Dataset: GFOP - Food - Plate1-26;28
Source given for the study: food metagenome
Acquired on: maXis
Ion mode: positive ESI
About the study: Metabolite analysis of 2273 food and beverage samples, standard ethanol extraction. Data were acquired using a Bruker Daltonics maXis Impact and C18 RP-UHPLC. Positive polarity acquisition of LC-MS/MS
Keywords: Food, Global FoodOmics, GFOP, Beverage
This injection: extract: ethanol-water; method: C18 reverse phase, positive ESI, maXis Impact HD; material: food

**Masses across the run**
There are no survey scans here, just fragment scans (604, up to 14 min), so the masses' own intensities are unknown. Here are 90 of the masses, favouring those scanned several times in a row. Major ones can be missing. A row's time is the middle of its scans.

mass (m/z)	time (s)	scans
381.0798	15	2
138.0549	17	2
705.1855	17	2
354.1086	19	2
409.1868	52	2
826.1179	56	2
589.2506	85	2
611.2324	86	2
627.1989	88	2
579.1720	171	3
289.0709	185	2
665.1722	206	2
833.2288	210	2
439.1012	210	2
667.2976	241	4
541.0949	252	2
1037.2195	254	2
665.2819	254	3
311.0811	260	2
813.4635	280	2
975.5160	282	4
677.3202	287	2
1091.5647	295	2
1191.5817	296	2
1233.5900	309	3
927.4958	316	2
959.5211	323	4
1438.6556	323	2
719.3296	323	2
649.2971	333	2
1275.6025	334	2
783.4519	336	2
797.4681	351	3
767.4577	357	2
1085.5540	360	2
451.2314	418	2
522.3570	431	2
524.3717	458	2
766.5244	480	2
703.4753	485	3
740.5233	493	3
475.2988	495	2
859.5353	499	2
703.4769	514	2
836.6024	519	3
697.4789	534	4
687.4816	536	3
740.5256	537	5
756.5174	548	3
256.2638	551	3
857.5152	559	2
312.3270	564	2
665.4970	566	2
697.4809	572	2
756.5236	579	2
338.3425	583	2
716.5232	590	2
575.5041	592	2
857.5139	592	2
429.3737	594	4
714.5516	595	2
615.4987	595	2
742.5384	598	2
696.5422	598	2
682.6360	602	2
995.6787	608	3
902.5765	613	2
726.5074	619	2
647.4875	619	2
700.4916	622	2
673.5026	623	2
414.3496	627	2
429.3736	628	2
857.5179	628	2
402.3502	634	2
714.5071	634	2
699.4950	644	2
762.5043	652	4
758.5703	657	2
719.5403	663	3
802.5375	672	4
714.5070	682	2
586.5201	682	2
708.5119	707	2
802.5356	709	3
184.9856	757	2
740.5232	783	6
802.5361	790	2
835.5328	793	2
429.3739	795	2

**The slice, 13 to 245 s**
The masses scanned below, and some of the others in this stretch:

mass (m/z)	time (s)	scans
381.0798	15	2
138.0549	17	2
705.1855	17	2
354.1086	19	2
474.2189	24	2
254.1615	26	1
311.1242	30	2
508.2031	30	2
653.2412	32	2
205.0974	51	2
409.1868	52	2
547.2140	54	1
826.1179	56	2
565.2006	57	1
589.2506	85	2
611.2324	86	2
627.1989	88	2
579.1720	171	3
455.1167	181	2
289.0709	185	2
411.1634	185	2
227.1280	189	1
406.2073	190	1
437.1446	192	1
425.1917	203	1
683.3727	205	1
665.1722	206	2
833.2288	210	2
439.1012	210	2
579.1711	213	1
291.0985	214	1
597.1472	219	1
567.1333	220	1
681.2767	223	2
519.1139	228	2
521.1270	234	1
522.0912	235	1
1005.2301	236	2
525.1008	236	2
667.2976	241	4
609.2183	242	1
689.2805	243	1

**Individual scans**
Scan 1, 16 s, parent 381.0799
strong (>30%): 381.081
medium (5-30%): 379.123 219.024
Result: Composition C15H18NaO10+; not identified further. A better scan would help confirm this.

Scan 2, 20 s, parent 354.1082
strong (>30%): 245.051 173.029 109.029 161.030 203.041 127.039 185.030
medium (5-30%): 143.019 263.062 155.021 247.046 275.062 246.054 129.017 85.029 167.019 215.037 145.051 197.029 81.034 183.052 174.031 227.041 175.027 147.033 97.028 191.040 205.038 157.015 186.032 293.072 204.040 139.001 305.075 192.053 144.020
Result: Tentative formulas, best first: C16H18F2N3O2S+, score 0.83. Top candidate: [M+H]+ of C16H17F2N3O2S. Under C16H18F2N3O2S+: assigned product ions: 305.075 C15H14FN2O2S+, 275.062 C14H9F2N2O2+, 263.062 C13H9F2N2O2+, 227.041 C13H5F2N2+, 204.040 C7H8F2N3S+, 203.041 C11H5F2N2+, 139.001 C7H4FS+, 127.039 C4H9F2S+, 109.029 C6H5O2+, 97.028 C5H5O2+, 85.029 C4H5O2+.

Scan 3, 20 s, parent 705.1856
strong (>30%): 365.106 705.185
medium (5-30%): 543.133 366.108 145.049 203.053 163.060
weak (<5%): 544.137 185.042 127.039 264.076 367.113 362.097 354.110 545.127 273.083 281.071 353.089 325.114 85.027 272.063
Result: Best ion formula, uncertain: C27H38NaO20+. Estimated probability 0.59.
Assigned peaks:
  705.185: precursor
  543.133: C21H28NaO15+ loss of C6H10O5
  365.106: C12H22NaO11+
  203.053: C6H12NaO6+
  163.060: C6H11O5+
  145.049: C6H9O4+

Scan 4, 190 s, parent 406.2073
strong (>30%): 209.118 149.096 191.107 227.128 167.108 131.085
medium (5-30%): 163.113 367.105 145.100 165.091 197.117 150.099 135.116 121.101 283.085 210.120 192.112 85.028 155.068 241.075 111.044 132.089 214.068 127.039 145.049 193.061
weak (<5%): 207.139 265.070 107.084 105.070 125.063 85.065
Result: [M+NH4]+ of C18H28O9; probably 12:4+3O fatty acyl hexoside, O=C(O)CC1CCC(=O)C1CC=CCCOC1OC(CO)C(O)C(O)C1O or a near isomer. Estimated probability 0.71.
Structure candidates for C18H28O9 [M+NH4]+, most likely first:
  12:4+3O fatty acyl hexoside, O=C(O)CC1CCC(=O)C1CC=CCCOC1OC(CO)C(O)C(O)C1O (11%)
  CC=CC(CC1C(=O)CCC1CC(=O)O)OC1OC(CO)C(O)C(O)C1O (6%)
  beta-Glucopyranosyl-11-hydroxyjasmonic acid, CC(C=CCC1C(=O)CCC1CC(=O)O)OC1OC(CO)C(O)C(O)C1O (4%)
  O=C(O)CC1CCC(=O)C1CC=CCCOC1C(CO)OC(O)C(O)C1O (3%)
  something else (76%)
Assigned peaks:
  227.128: C12H19O4+ loss of C6H13NO5
  209.118: C12H17O3+ loss of C6H15NO6
  207.139: C13H19O2+ loss of C5H13NO7
  197.117: C11H17O3+
  191.107: C12H15O2+
  167.108: C10H15O2+
  165.091: C10H13O2+
  149.096: C10H13O+
  145.100: C11H13+
  145.049: C6H9O4+
  135.116: C10H15+
  127.039: C6H7O3+
  121.101: C9H13+
  111.044: C6H7O2+
  105.070: C8H9+
  85.065: C5H9O+
  85.028: C4H5O2+

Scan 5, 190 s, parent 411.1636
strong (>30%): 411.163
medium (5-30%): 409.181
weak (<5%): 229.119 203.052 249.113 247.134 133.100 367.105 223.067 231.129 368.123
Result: Appears at about the same time as scan 4, and the two masses fit one molecule, C18H28O9, as [M+NH4]+ there and [M+Na]+ here. That would make the ion C18H28NaO9+.

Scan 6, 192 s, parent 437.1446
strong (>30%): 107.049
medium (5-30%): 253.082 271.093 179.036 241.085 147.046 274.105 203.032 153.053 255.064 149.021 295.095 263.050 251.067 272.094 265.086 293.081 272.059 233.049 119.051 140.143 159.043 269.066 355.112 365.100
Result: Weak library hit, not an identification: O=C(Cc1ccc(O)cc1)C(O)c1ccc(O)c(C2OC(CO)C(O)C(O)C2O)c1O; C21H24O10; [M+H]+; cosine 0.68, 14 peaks. Small ions: 140.143 C9H18N+.

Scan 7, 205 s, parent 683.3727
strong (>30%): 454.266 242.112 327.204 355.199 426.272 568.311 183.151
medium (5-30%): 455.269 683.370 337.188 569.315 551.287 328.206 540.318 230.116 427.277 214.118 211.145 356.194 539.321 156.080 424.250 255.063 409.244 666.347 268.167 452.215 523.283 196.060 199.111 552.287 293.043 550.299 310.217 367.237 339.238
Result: C30H51N8O10+; most likely C30H50N8O10 as [M+H]+. No structure assigned. Estimated probability 0.98. Likely class: Polypeptides.
Assigned peaks:
  683.370: precursor
  666.347: C30H48N7O10+ loss of NH3
  569.315: C25H43N7O8+•
  523.283: C19H39N8O9+ loss of C11H12O
  452.215: C20H30N5O7+
  310.217: C21H28NO+
  268.167: C13H22N3O3+
  255.063: C11H7N6O2+
  230.116: C12H14N4O+•
  214.118: C9H16N3O3+
  211.145: C11H19N2O2+
  199.111: C14H15O+
  196.060: C9H10NO4+
  156.080: C11H10N+

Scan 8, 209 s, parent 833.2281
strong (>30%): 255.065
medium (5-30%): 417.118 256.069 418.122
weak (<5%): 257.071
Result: Composition C42H41O18+; not identified further. Estimated probability 0.96.
Assigned peaks:
  417.118: C21H21O9+
  255.065: C15H11O4+

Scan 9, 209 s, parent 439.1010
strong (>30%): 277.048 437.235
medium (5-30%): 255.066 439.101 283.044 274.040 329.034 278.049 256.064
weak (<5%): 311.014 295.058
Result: C21H20NaO9+; most likely C21H20O9 as [M+Na]+. No structure assigned. Estimated probability 0.99.
Assigned peaks:
  439.101: precursor
  295.058: C15H12NaO5+ loss of C6H8O4
  277.048: C15H10NaO4+ loss of C6H10O5
  255.066: C15H11O4+ loss of C6H9NaO5

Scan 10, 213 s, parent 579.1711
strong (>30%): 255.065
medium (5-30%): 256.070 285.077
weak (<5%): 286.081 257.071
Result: Composition C27H31O14+; not identified further. Estimated probability 0.98.
Structure candidates for C27H30O14 [M+H]+, most likely first:
  O=c1c(-c2ccc(O)cc2)coc2cc(OC3OC(CO)C(OC4OC(CO)C(O)C(O)C4O)C(O)C3O)ccc12 (11%)
  something else (89%)
Assigned peaks:
  285.077: C16H13O5+
  255.065: C15H11O4+

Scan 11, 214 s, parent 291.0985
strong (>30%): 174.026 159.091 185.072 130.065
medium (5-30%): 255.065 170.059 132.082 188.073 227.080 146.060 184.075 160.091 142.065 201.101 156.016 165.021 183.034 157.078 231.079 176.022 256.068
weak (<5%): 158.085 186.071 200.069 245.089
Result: Composition C14H15N2O5+; not identified further. Estimated probability 0.92. Likely class: Carboxylic acids and derivatives. A better scan would help confirm this.
Assigned peaks:
  201.101: C12H13N2O+ loss of C2H2O4
  185.072: C11H9N2O+ loss of C3H6O4
  184.075: C12H10NO+ loss of C2H5NO4
  170.059: C11H8NO+ loss of C3H7NO4
  159.091: C10H11N2+ loss of C4H4O5
  156.016: C5H4N2O4+•
  146.060: C9H8NO+ loss of C5H7NO4
  142.065: C10H8N+ loss of C4H7NO5
  130.065: C9H8N+ loss of C5H7NO5

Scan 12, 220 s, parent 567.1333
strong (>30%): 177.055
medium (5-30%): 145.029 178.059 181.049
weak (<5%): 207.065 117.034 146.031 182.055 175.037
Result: Best ion formula, uncertain: C25H27O15+. Estimated probability 0.66.
Structure candidates for C25H26O15 [M+H]+, most likely first:
  COc1cc(C=CC(=O)OC(C(=O)O)C(O)C(O)C(OC(=O)c2cc(OC)c(O)c(OC)c2)C(=O)O)ccc1O (in silico) (13%)
  something else (87%)
Assigned peaks:
  207.065: C11H11O4+
  181.049: C9H9O4+
  177.055: C10H9O3+
  145.029: C9H5O2+

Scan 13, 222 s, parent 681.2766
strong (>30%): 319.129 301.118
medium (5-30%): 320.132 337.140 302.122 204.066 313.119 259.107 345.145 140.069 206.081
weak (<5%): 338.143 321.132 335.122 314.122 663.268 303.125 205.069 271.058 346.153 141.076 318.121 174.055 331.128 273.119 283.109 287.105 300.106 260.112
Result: Tentative formulas, best first: C34H41N4O11+, score 0.12.

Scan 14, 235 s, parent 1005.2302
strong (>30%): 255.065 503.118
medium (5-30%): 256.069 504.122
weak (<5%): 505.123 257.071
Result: Composition C48H45O24+; not identified further. Estimated probability 0.95.
Assigned peaks:
  503.118: C24H23O12+
  255.065: C15H11O4+

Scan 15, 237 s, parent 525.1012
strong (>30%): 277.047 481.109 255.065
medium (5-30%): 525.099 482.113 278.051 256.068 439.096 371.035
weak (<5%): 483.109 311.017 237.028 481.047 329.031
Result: [M+Na]+ of C24H22O12; probably Malonyldaidzin, O=C(O)CC(=O)OCC1OC(Oc2ccc3c(=O)c(-c4ccc(O)cc4)coc3c2)C(O)C(O)C1O or a near isomer. Estimated probability 0.83.
Structure candidates for C24H22O12 [M+Na]+, most likely first:
  Malonyldaidzin, O=C(O)CC(=O)OCC1OC(Oc2ccc3c(=O)c(-c4ccc(O)cc4)coc3c2)C(O)C(O)C1O (43%)
  O=C(O)CC(=O)OCC1OC(Oc2cc(O)c3c(=O)c(-c4ccccc4)coc3c2)C(O)C(O)C1O (7%)
  something else (50%)
Assigned peaks:
  525.099: precursor
  481.109: C23H22NaO10+ loss of CO2
  311.017: C14H8NaO7+
  277.047: C15H10NaO4+
  255.065: C15H11O4+

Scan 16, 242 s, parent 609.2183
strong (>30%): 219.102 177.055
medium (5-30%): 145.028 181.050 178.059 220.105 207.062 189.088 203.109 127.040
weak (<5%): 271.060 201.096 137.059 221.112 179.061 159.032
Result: [M+H]+ of C29H36O14; a weak lead is COc1ccc(C2CC(=O)c3c(O)cc(OC4OC(COC5OC(C)C(O)C(O)C5O)C(O)C(C)C4O)cc3O2)cc1O or something close to it. Estimated probability 0.51. Likely class: Flavonoids. A better scan would help confirm this.
Assigned peaks:
  271.060: C15H11O5+
  219.102: C13H15O3+
  181.050: C9H9O4+
  177.055: C10H9O3+
  145.028: C9H5O2+

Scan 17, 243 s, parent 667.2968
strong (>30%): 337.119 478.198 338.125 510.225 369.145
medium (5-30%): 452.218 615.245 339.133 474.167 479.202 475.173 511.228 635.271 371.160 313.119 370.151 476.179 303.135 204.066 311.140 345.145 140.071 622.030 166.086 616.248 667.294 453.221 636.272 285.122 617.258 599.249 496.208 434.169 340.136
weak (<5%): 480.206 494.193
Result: C34H43N4O10+; most likely C34H42N4O10 as [M+H]+. No structure assigned. Estimated probability 0.93. Likely class: Tetrapyrroles and derivatives.
Structure candidates for C34H42N4O10 [M+H]+, most likely first:
  COC(=O)C1C(=O)c2c([nH]c(CC3NC(=O)C(C)=C3CCO)c2C)C1c1[nH]c(CC2NC(=O)C(C(O)CO)=C2C)c(C)c1CCC(=O)O (in silico) (16%)
  something else (84%)
Assigned peaks:
  667.294: precursor
  635.271: C33H39N4O9+ loss of CH4O
  617.258: C33H37N4O8+
  615.245: C33H35N4O8+
  599.249: C33H35N4O7+
  510.225: C27H32N3O7+ loss of C7H11NO3
  496.208: C26H30N3O7+ loss of C8H13NO3
  494.193: C26H28N3O7+ loss of C8H15NO3
  478.198: C26H28N3O6+ loss of C8H15NO4
  476.179: C23H28N2O9+•
  474.167: C26H24N3O6+ loss of C8H19NO4
  452.218: C25H30N3O5+
  371.160: C20H23N2O5+
  369.145: C20H21N2O5+
  345.145: C18H21N2O5+
  339.133: C19H19N2O4+
  338.125: C16H20NO7+
  337.119: C19H17N2O4+
  313.119: C17H17N2O4+
  311.140: C18H19N2O3+
  303.135: C16H19N2O4+
  285.122: C16H17N2O3+
  204.066: C11H10NO3+
  166.086: C9H12NO2+
  140.071: C7H10NO2+

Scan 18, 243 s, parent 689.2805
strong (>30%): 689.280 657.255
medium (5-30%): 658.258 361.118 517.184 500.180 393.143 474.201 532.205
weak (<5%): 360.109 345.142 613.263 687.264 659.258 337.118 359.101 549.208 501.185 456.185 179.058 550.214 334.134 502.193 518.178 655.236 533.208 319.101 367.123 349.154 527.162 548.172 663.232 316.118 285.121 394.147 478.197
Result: Elutes with scan 17, and together they fit one molecule, C34H42N4O10, as [M+H]+ there and [M+Na]+ here. So this ion is probably C34H42N4NaO10+.
Assigned peaks:
  689.280: precursor
  657.255: C33H38N4NaO9+ loss of CH4O
  550.214: C27H33N3NaO8+ loss of C7H9NO2
  549.208: C29H34NaO9+ loss of C5H8N4O
  502.193: C26H29N3NaO6+ loss of C8H13NO4
  359.101: C19H16N2NaO4+
  334.134: C23H16N3+
  179.058: C10H8N2Na+

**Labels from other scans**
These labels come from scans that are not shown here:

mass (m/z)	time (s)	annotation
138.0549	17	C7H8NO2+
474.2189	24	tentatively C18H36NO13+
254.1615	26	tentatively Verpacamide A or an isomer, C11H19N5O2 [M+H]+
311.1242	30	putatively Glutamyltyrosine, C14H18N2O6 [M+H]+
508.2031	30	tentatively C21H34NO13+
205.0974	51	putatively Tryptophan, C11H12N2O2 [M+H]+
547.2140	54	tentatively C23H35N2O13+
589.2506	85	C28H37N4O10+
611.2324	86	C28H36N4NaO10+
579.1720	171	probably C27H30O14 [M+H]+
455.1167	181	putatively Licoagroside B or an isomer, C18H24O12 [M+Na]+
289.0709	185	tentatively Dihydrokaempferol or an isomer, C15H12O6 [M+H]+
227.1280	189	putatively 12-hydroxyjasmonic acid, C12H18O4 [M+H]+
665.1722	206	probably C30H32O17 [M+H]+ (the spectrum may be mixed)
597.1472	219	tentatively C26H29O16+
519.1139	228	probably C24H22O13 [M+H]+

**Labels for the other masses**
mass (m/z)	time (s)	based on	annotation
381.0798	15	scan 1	probably C15H18NaO10+
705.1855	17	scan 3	tentatively C27H38NaO20+
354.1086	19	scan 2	unknown
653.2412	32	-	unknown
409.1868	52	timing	probably [2M+H]+ of the molecule that gives 205.0974 (putatively Tryptophan)
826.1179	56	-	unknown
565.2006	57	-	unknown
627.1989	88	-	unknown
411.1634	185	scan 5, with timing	probably [M+Na]+ of the molecule that gives 406.2073 (likely 12:4+3O fatty acyl hexoside or an isomer)
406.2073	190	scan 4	likely 12:4+3O fatty acyl hexoside or an isomer, C18H28O9 [M+NH4]+
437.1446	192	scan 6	unknown
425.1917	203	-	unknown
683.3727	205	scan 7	probably C30H50N8O10 [M+H]+
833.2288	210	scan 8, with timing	probably [2M+H]+ of the molecule that gives 439.1012 (C21H20O9)
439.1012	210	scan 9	probably C21H20O9 [M+Na]+
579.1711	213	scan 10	C27H31O14+
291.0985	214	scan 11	probably C14H15N2O5+
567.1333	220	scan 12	tentatively C25H27O15+
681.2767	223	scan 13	unknown
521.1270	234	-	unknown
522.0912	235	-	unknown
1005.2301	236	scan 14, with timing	probably [2M+H]+ of the molecule that gives 525.1008 (likely Malonyldaidzin or an isomer)
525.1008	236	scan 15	likely Malonyldaidzin or an isomer, C24H22O12 [M+Na]+
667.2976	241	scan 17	probably C34H42N4O10 [M+H]+
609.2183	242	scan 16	tentatively COc1ccc(C2CC(=O)c3c(O)cc(OC4OC(COC5OC(C)C(O)C(O)C5O)C(O)C(C)C4O)cc3O2)cc1O or an isomer, C29H36O14 [M+H]+
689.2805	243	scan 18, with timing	probably [M+Na]+ of the molecule that gives 667.2976 (C34H42N4O10)

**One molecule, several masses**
- At 51 s, 2 masses probably come from one molecule, putatively Tryptophan (C11H12N2O2): 205.0974 [M+H]+ and 409.1868 [2M+H]+.
- At 190 s, 2 masses probably come from one molecule, likely 12:4+3O fatty acyl hexoside or an isomer (C18H28O9): 406.2073 [M+NH4]+ and 411.1634 [M+Na]+.
- At 210 s, 2 masses probably come from one molecule, C21H20O9: 439.1012 [M+Na]+ and 833.2288 [2M+H]+.
- At 236 s, 2 masses probably come from one molecule, likely Malonyldaidzin or an isomer (C24H22O12): 525.1008 [M+Na]+ and 1005.2301 [2M+H]+.
- At 241 s, 2 masses probably come from one molecule, C34H42N4O10: 667.2976 [M+H]+ and 689.2805 [M+Na]+.